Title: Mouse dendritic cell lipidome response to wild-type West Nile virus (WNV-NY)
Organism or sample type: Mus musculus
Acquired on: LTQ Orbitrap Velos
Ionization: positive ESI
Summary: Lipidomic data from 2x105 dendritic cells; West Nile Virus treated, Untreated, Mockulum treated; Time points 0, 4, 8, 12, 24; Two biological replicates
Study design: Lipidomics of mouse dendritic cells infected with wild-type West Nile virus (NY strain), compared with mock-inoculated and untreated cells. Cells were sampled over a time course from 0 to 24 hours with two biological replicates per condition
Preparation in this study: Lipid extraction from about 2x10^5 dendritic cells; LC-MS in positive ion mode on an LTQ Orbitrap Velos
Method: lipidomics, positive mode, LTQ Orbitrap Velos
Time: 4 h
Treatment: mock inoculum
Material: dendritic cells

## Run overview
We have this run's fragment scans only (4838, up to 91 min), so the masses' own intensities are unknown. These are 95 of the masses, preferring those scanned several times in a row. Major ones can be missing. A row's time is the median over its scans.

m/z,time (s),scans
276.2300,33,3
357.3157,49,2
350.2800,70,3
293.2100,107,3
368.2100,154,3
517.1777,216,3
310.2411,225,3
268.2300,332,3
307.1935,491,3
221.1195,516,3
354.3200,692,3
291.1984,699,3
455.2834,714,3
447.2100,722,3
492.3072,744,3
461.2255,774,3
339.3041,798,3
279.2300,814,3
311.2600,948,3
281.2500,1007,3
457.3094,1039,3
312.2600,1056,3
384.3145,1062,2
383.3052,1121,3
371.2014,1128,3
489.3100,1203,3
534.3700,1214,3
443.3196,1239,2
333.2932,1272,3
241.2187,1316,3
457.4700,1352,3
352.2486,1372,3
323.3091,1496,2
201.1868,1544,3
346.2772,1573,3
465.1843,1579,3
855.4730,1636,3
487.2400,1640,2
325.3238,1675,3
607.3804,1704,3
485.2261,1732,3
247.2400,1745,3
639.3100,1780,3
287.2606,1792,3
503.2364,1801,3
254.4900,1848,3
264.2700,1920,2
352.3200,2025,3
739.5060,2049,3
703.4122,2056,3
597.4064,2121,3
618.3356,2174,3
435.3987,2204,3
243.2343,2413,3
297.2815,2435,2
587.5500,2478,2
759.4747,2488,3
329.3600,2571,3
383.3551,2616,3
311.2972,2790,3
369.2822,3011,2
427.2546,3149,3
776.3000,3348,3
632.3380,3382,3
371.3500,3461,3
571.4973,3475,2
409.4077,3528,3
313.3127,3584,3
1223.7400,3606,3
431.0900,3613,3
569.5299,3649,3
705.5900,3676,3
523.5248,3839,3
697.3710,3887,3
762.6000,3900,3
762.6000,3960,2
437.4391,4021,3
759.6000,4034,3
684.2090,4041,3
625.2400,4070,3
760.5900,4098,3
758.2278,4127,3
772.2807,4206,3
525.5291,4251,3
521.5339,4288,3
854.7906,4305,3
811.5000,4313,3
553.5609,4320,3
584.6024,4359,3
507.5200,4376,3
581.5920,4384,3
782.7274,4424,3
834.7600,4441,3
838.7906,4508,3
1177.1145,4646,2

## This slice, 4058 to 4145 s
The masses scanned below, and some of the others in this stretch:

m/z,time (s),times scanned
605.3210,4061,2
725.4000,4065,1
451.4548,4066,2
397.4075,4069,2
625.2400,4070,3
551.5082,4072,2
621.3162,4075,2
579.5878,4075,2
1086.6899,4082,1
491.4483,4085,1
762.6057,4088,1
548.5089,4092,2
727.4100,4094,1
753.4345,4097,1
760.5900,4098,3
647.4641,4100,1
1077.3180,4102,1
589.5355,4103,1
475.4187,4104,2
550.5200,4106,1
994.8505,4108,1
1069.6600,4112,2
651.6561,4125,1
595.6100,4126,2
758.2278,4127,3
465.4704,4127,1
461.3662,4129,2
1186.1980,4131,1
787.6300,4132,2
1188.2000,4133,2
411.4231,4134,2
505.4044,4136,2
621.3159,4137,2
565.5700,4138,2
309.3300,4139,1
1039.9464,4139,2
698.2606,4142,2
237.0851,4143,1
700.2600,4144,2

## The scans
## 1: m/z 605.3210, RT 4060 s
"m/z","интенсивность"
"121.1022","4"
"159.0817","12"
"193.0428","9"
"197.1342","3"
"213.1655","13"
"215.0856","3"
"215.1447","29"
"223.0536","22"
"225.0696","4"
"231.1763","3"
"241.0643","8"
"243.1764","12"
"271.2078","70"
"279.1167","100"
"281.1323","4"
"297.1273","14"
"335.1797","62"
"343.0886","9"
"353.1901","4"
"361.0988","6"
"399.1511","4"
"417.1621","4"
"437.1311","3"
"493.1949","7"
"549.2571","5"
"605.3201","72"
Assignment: Level 2: Bis (2,4-di-tert-butylphenyl) pentaerythritol diphosphite | C33H50O6P2 | [M+H]+ | CC(C)(C)c1ccc(OP2OCC3(CO2)COP(Oc2ccc(C(C)(C)C)cc2C(C)(C)C)OC3)c(C(C)(C)C)c1.
Annotated peaks: 605.3201 = C33H51O6P2+ precursor | 335.1797 = C19H28O3P+ | 279.1167 = C15H20O3P+ | 271.2078 = C19H27O+ | 243.1764 = C17H23O+ | 223.0536 = C11H12O3P+ | 215.1447 = C15H19O+ | 213.1655 = C16H21+ | 159.0817 = C11H11O+

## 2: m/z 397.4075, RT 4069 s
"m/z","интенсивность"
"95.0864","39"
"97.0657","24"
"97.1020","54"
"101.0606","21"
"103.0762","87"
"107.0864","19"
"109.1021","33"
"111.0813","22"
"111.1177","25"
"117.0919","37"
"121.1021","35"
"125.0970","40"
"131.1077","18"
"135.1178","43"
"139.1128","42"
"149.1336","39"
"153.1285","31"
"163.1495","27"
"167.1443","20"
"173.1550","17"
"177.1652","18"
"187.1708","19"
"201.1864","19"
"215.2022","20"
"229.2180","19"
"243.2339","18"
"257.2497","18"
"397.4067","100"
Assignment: Ion formula probably C26H53O2+. Confidence 0.85. Class: Fatty Acyls.
Annotated peaks: 397.4067 = C26H53O2+ precursor | 257.2497 = C16H33O2+ | 243.2339 = C15H31O2+ | 229.2180 = C14H29O2+ | 215.2022 = C13H27O2+ | 201.1864 = C12H25O2+ | 187.1708 = C11H23O2+ | 177.1652 = C13H21+ | 173.1550 = C10H21O2+ | 167.1443 = C11H19O+ | 163.1495 = C12H19+ | 153.1285 = C10H17O+ | 149.1336 = C11H17+ | 139.1128 = C9H15O+ | 135.1178 = C10H15+ | 131.1077 = C7H15O2+ | 125.0970 = C8H13O+ | 121.1021 = C9H13+ | 117.0919 = C6H13O2+ | 111.1177 = C8H15+ | 111.0813 = C7H11O+ | 109.1021 = C8H13+ | 107.0864 = C8H11+ | 103.0762 = C5H11O2+ | 101.0606 = C5H9O2+ | 97.1020 = C7H13+ | 97.0657 = C6H9O+ | 95.0864 = C7H11+

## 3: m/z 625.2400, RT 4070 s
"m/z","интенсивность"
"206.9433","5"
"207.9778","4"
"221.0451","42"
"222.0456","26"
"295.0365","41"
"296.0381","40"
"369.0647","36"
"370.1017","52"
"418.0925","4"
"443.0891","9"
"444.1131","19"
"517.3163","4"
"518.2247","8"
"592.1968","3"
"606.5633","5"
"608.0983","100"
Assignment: Likely siloxane background ion. This scan alone may not settle the call. Confidence 0.93.

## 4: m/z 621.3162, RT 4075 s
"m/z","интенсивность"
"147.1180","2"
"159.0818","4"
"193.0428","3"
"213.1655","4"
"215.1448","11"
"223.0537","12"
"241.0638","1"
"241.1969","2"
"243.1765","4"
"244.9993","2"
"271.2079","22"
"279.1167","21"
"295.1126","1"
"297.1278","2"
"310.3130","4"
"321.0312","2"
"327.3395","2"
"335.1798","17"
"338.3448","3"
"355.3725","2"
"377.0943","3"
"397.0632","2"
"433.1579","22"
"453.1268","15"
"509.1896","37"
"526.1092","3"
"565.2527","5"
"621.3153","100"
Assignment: C33H51O7P2+; most likely C33H50O7P2 as [M+H]+. No structure assigned. Confidence 0.96. Class: Benzene and substituted derivatives.
Annotated peaks: 621.3153 = C33H51O7P2+ precursor | 565.2527 = C29H43O7P2+ loss of C4H8 | 509.1896 = C25H35O7P2+ | 453.1268 = C21H27O7P2+ | 433.1579 = C19H31O7P2+ | 397.0632 = C17H19O7P2+ | 377.0943 = C15H23O7P2+ | 335.1798 = C19H28O3P+ | 321.0312 = C11H15O7P2+ | 297.1278 = C15H22O4P+ | 279.1167 = C15H20O3P+ | 271.2079 = C19H27O+ | 244.9993 = C5H11O7P2+ | 243.1765 = C17H23O+ | 241.1969 = C18H25+ | 223.0537 = C11H12O3P+ | 215.1448 = C15H19O+ | 213.1655 = C16H21+ | 159.0818 = C11H11O+ | 147.1180 = C11H15+

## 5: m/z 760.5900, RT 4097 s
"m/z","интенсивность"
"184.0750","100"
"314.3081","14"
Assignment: C42H83NO8P+; most likely C42H82NO8P as [M+H]+. No structure assigned. Confidence 0.96. Class: Glycerophospholipids.
Annotated peaks: 314.3081 = C19H40NO2+ | 184.0750 = C5H15NO4P+

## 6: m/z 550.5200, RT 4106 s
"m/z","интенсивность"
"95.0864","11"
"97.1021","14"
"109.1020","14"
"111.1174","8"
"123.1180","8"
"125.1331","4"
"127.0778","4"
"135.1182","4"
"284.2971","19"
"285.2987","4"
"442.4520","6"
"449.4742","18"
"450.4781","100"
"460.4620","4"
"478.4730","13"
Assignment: Fragments with one fitting formula: 123.1180 C9H15+, 111.1174 C8H15+, 109.1020 C8H13+, 97.1021 C7H13+, 95.0864 C7H11+. No confident formula. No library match.

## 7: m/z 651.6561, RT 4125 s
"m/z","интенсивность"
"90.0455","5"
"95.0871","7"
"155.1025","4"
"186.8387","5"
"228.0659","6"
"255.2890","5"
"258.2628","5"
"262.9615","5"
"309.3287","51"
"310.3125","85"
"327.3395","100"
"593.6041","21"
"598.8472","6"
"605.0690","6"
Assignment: Ranked ion formulas (unconfirmed): C40H83N4O2+ 0.16. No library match.

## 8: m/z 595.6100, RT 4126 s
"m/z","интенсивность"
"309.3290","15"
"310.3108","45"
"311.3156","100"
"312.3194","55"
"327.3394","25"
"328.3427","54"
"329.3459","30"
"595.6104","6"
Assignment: Ion formula probably C38H77N2O2+. What was isolated is the M+2 isotope of that ion.

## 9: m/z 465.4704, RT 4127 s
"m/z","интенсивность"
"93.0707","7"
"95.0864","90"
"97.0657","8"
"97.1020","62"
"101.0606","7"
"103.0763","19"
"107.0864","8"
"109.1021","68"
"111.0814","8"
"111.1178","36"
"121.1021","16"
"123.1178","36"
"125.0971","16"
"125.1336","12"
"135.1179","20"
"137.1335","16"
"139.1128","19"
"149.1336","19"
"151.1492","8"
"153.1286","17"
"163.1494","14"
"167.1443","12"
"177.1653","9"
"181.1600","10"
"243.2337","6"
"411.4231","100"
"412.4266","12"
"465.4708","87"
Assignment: Ranked ion formulas (unconfirmed): C31H61O2+ 0.88. Under C31H61O2+: assigned product ions: 411.4231 C27H55O2+, 243.2337 C15H31O2+, 181.1600 C12H21O+, 177.1653 C13H21+, 167.1443 C11H19O+, 163.1494 C12H19+, 153.1286 C10H17O+, 151.1492 C11H19+, 149.1336 C11H17+, 139.1128 C9H15O+, 137.1335 C10H17+, 135.1179 C10H15+, 125.1336 C9H17+, 125.0971 C8H13O+, 123.1178 C9H15+, 121.1021 C9H13+, 111.1178 C8H15+, 111.0814 C7H11O+, 109.1021 C8H13+, 107.0864 C8H11+, 103.0763 C5H11O2+, 101.0606 C5H9O2+, 97.1020 C7H13+, 97.0657 C6H9O+, 95.0864 C7H11+, 93.0707 C7H9+. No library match.

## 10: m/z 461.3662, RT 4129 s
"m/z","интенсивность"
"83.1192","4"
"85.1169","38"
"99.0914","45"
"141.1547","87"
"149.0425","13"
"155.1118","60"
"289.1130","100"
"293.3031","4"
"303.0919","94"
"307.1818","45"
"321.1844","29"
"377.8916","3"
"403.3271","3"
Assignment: Ion formula probably C29H49O4+. This scan alone may not settle the call. Some main peaks are unassigned, so the spectrum may be mixed.

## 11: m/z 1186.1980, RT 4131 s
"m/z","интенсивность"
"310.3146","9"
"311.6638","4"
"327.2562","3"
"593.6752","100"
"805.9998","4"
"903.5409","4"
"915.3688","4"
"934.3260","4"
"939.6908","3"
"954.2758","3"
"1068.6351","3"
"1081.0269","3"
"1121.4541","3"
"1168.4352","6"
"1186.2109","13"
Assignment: Ion formula probably C76H153N4O4+. This ion alone may not settle the call. Some main peaks are unassigned, so the spectrum may be mixed.

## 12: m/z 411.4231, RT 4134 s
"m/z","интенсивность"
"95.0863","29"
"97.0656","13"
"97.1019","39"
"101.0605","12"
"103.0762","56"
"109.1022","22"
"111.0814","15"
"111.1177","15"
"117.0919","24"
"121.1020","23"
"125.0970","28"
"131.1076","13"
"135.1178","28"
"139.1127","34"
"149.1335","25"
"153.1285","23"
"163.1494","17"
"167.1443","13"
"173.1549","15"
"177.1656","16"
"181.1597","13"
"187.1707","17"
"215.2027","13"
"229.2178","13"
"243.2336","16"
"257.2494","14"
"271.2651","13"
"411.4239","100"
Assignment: C27H55O2+; most likely C27H54O2 as [M+H]+. No structure assigned. Confidence 0.91. Class: Fatty Acyls.
Ranked candidates for C27H54O2 [M+H]+: Methyl hexacosanoate, CCCCCCCCCCCCCCCCCCCCCCCCCC(=O)OC (0.33) | 3-methylbutyl docosanoate, CCCCCCCCCCCCCCCCCCCCCC(=O)OCCC(C)C (0.03) | not listed (0.64)
Annotated peaks: 411.4239 = C27H55O2+ precursor | 271.2651 = C17H35O2+ | 257.2494 = C16H33O2+ | 243.2336 = C15H31O2+ | 229.2178 = C14H29O2+ | 215.2027 = C13H27O2+ | 187.1707 = C11H23O2+ | 181.1597 = C12H21O+ | 177.1656 = C13H21+ | 173.1549 = C10H21O2+ | 167.1443 = C11H19O+ | 163.1494 = C12H19+ | 153.1285 = C10H17O+ | 149.1335 = C11H17+ | 139.1127 = C9H15O+ | 135.1178 = C10H15+ | 131.1076 = C7H15O2+ | 125.0970 = C8H13O+ | 121.1020 = C9H13+ | 117.0919 = C6H13O2+ | 111.1177 = C8H15+ | 111.0814 = C7H11O+ | 109.1022 = C8H13+ | 103.0762 = C5H11O2+ | 101.0605 = C5H9O2+ | 97.1019 = C7H13+ | 97.0656 = C6H9O+ | 95.0863 = C7H11+

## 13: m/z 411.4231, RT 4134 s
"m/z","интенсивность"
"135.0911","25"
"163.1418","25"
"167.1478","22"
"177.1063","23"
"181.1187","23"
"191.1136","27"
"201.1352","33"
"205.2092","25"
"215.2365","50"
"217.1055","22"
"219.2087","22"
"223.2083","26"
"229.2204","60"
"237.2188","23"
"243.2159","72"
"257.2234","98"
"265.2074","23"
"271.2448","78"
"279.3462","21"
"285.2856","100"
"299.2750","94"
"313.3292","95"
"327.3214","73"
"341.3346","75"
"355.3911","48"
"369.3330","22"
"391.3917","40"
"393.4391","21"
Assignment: Ion formula probably C27H55O2+. This scan alone may not settle the call. Some main peaks are unassigned, so the spectrum may be mixed.

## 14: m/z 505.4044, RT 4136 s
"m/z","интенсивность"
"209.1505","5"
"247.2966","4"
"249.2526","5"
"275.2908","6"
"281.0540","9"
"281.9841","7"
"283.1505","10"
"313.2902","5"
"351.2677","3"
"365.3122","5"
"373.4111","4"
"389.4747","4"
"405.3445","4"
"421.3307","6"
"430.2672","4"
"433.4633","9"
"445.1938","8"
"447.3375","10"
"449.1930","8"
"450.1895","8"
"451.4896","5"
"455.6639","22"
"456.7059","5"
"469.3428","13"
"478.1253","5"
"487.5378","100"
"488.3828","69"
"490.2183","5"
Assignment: Ion formula probably C30H53N2O4+.

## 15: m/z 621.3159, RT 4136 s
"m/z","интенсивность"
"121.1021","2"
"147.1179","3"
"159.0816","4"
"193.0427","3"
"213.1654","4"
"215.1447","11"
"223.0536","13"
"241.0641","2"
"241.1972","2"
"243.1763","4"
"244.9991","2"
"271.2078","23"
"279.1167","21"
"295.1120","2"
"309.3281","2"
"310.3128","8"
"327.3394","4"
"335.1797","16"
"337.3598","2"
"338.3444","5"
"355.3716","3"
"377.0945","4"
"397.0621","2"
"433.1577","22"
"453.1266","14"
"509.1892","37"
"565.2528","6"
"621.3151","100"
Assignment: C33H51O7P2+; most likely C33H50O7P2 as [M+H]+. No structure assigned. Confidence 0.96. Class: Benzene and substituted derivatives.
Annotated peaks: 621.3151 = C33H51O7P2+ precursor | 565.2528 = C29H43O7P2+ loss of C4H8 | 509.1892 = C25H35O7P2+ | 453.1266 = C21H27O7P2+ | 433.1577 = C19H31O7P2+ | 397.0621 = C17H19O7P2+ | 377.0945 = C15H23O7P2+ | 335.1797 = C19H28O3P+ | 295.1120 = C15H20O4P+ | 279.1167 = C15H20O3P+ | 271.2078 = C19H27O+ | 244.9991 = C5H11O7P2+ | 243.1763 = C17H23O+ | 241.1972 = C18H25+ | 241.0641 = C11H14O4P+ | 223.0536 = C11H12O3P+ | 215.1447 = C15H19O+ | 213.1654 = C16H21+ | 159.0816 = C11H11O+ | 147.1179 = C11H15+ | 121.1021 = C9H13+

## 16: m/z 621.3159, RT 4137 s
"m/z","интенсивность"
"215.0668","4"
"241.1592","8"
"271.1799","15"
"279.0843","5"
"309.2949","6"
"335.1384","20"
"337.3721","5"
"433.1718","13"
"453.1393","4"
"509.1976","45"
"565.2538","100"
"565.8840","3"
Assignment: C33H51O7P2+; most likely C33H50O7P2 as [M+H]+. No structure assigned. Confidence 0.89. Class: Benzene and substituted derivatives. This scan alone may not settle the call.
Ranked candidates for C33H50O7P2 [M+H]+: CC(C)(C)c1ccc(OP2OCC3(CO2)COP(=O)(Oc2ccc(C(C)(C)C)cc2C(C)(C)C)OC3)c(C(C)(C)C)c1 (0.29) | CC(C)(C)c1ccc(OP2(=O)OCC3(CO2)COP(=O)(c2ccc(C(C)(C)C)cc2C(C)(C)C)OC3)c(C(C)(C)C)c1 (in silico) (0.03) | not listed (0.68)
Annotated peaks: 565.2538 = C29H43O7P2+ loss of C4H8 | 433.1718 = C23H31O4P2+ | 241.1592 = C10H26O4P+

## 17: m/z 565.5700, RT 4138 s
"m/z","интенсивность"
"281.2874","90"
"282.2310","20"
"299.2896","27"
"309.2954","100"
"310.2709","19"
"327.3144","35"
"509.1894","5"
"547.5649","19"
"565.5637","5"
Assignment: Composition C36H73N2O2+; not identified further. This scan alone may not settle the call. Some main peaks are unassigned, so the spectrum may be mixed.

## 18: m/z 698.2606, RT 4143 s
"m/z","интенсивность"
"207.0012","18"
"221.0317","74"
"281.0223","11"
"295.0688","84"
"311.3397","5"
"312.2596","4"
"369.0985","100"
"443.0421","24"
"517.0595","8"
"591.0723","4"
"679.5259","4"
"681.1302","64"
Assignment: Likely siloxane background ion. This scan alone may not settle the call. Confidence 0.93.

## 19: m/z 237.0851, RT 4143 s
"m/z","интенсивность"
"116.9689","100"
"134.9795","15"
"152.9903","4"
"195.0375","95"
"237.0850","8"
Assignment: Likely calcium adduct ion: CaC8H21O3S+. Confidence 0.93.

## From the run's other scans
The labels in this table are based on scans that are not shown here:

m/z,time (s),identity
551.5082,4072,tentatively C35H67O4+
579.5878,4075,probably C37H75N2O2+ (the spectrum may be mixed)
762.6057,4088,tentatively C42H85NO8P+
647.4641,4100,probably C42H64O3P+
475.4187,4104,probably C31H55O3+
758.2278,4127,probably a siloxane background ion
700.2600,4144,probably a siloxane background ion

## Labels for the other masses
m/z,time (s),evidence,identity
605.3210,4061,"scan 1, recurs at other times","putatively Bis (2,4-di-tert-butylphenyl) pentaerythritol diphosphite, C33H50O6P2 [M+H]+, usually a lab contaminant (perhaps background, or a peak's tail)"
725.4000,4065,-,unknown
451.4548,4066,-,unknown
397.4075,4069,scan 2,tentatively C26H53O2+
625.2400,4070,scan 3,probably a siloxane background ion
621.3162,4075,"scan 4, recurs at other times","probably C33H50O7P2 [M+H]+ (perhaps background, or a peak's tail)"
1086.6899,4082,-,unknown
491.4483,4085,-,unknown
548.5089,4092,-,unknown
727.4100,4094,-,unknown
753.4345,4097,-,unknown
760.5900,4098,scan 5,probably C42H82NO8P [M+H]+
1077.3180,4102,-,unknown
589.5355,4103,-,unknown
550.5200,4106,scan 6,unknown
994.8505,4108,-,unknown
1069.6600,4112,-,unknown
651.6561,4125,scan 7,unknown
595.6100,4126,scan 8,perhaps an isotope peak of C38H77N2O2+
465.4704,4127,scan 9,unknown
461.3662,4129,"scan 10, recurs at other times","tentatively C29H49O4+ (the spectrum may be mixed) (perhaps background, or a peak's tail)"
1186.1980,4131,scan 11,tentatively C76H153N4O4+ (the spectrum may be mixed)
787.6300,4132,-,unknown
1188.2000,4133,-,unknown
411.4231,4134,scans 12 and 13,probably C27H54O2 [M+H]+
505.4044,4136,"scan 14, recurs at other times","tentatively C30H53N2O4+ (perhaps background, or a peak's tail)"
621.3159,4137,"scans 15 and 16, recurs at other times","probably C33H50O7P2 [M+H]+ (perhaps background, or a peak's tail)"
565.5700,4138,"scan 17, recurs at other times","probably C36H73N2O2+ (the spectrum may be mixed) (perhaps background, or a peak's tail)"
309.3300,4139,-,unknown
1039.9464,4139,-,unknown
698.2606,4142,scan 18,probably a siloxane background ion
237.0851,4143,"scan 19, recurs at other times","probably a calcium adduct ion (perhaps background, or a peak's tail)"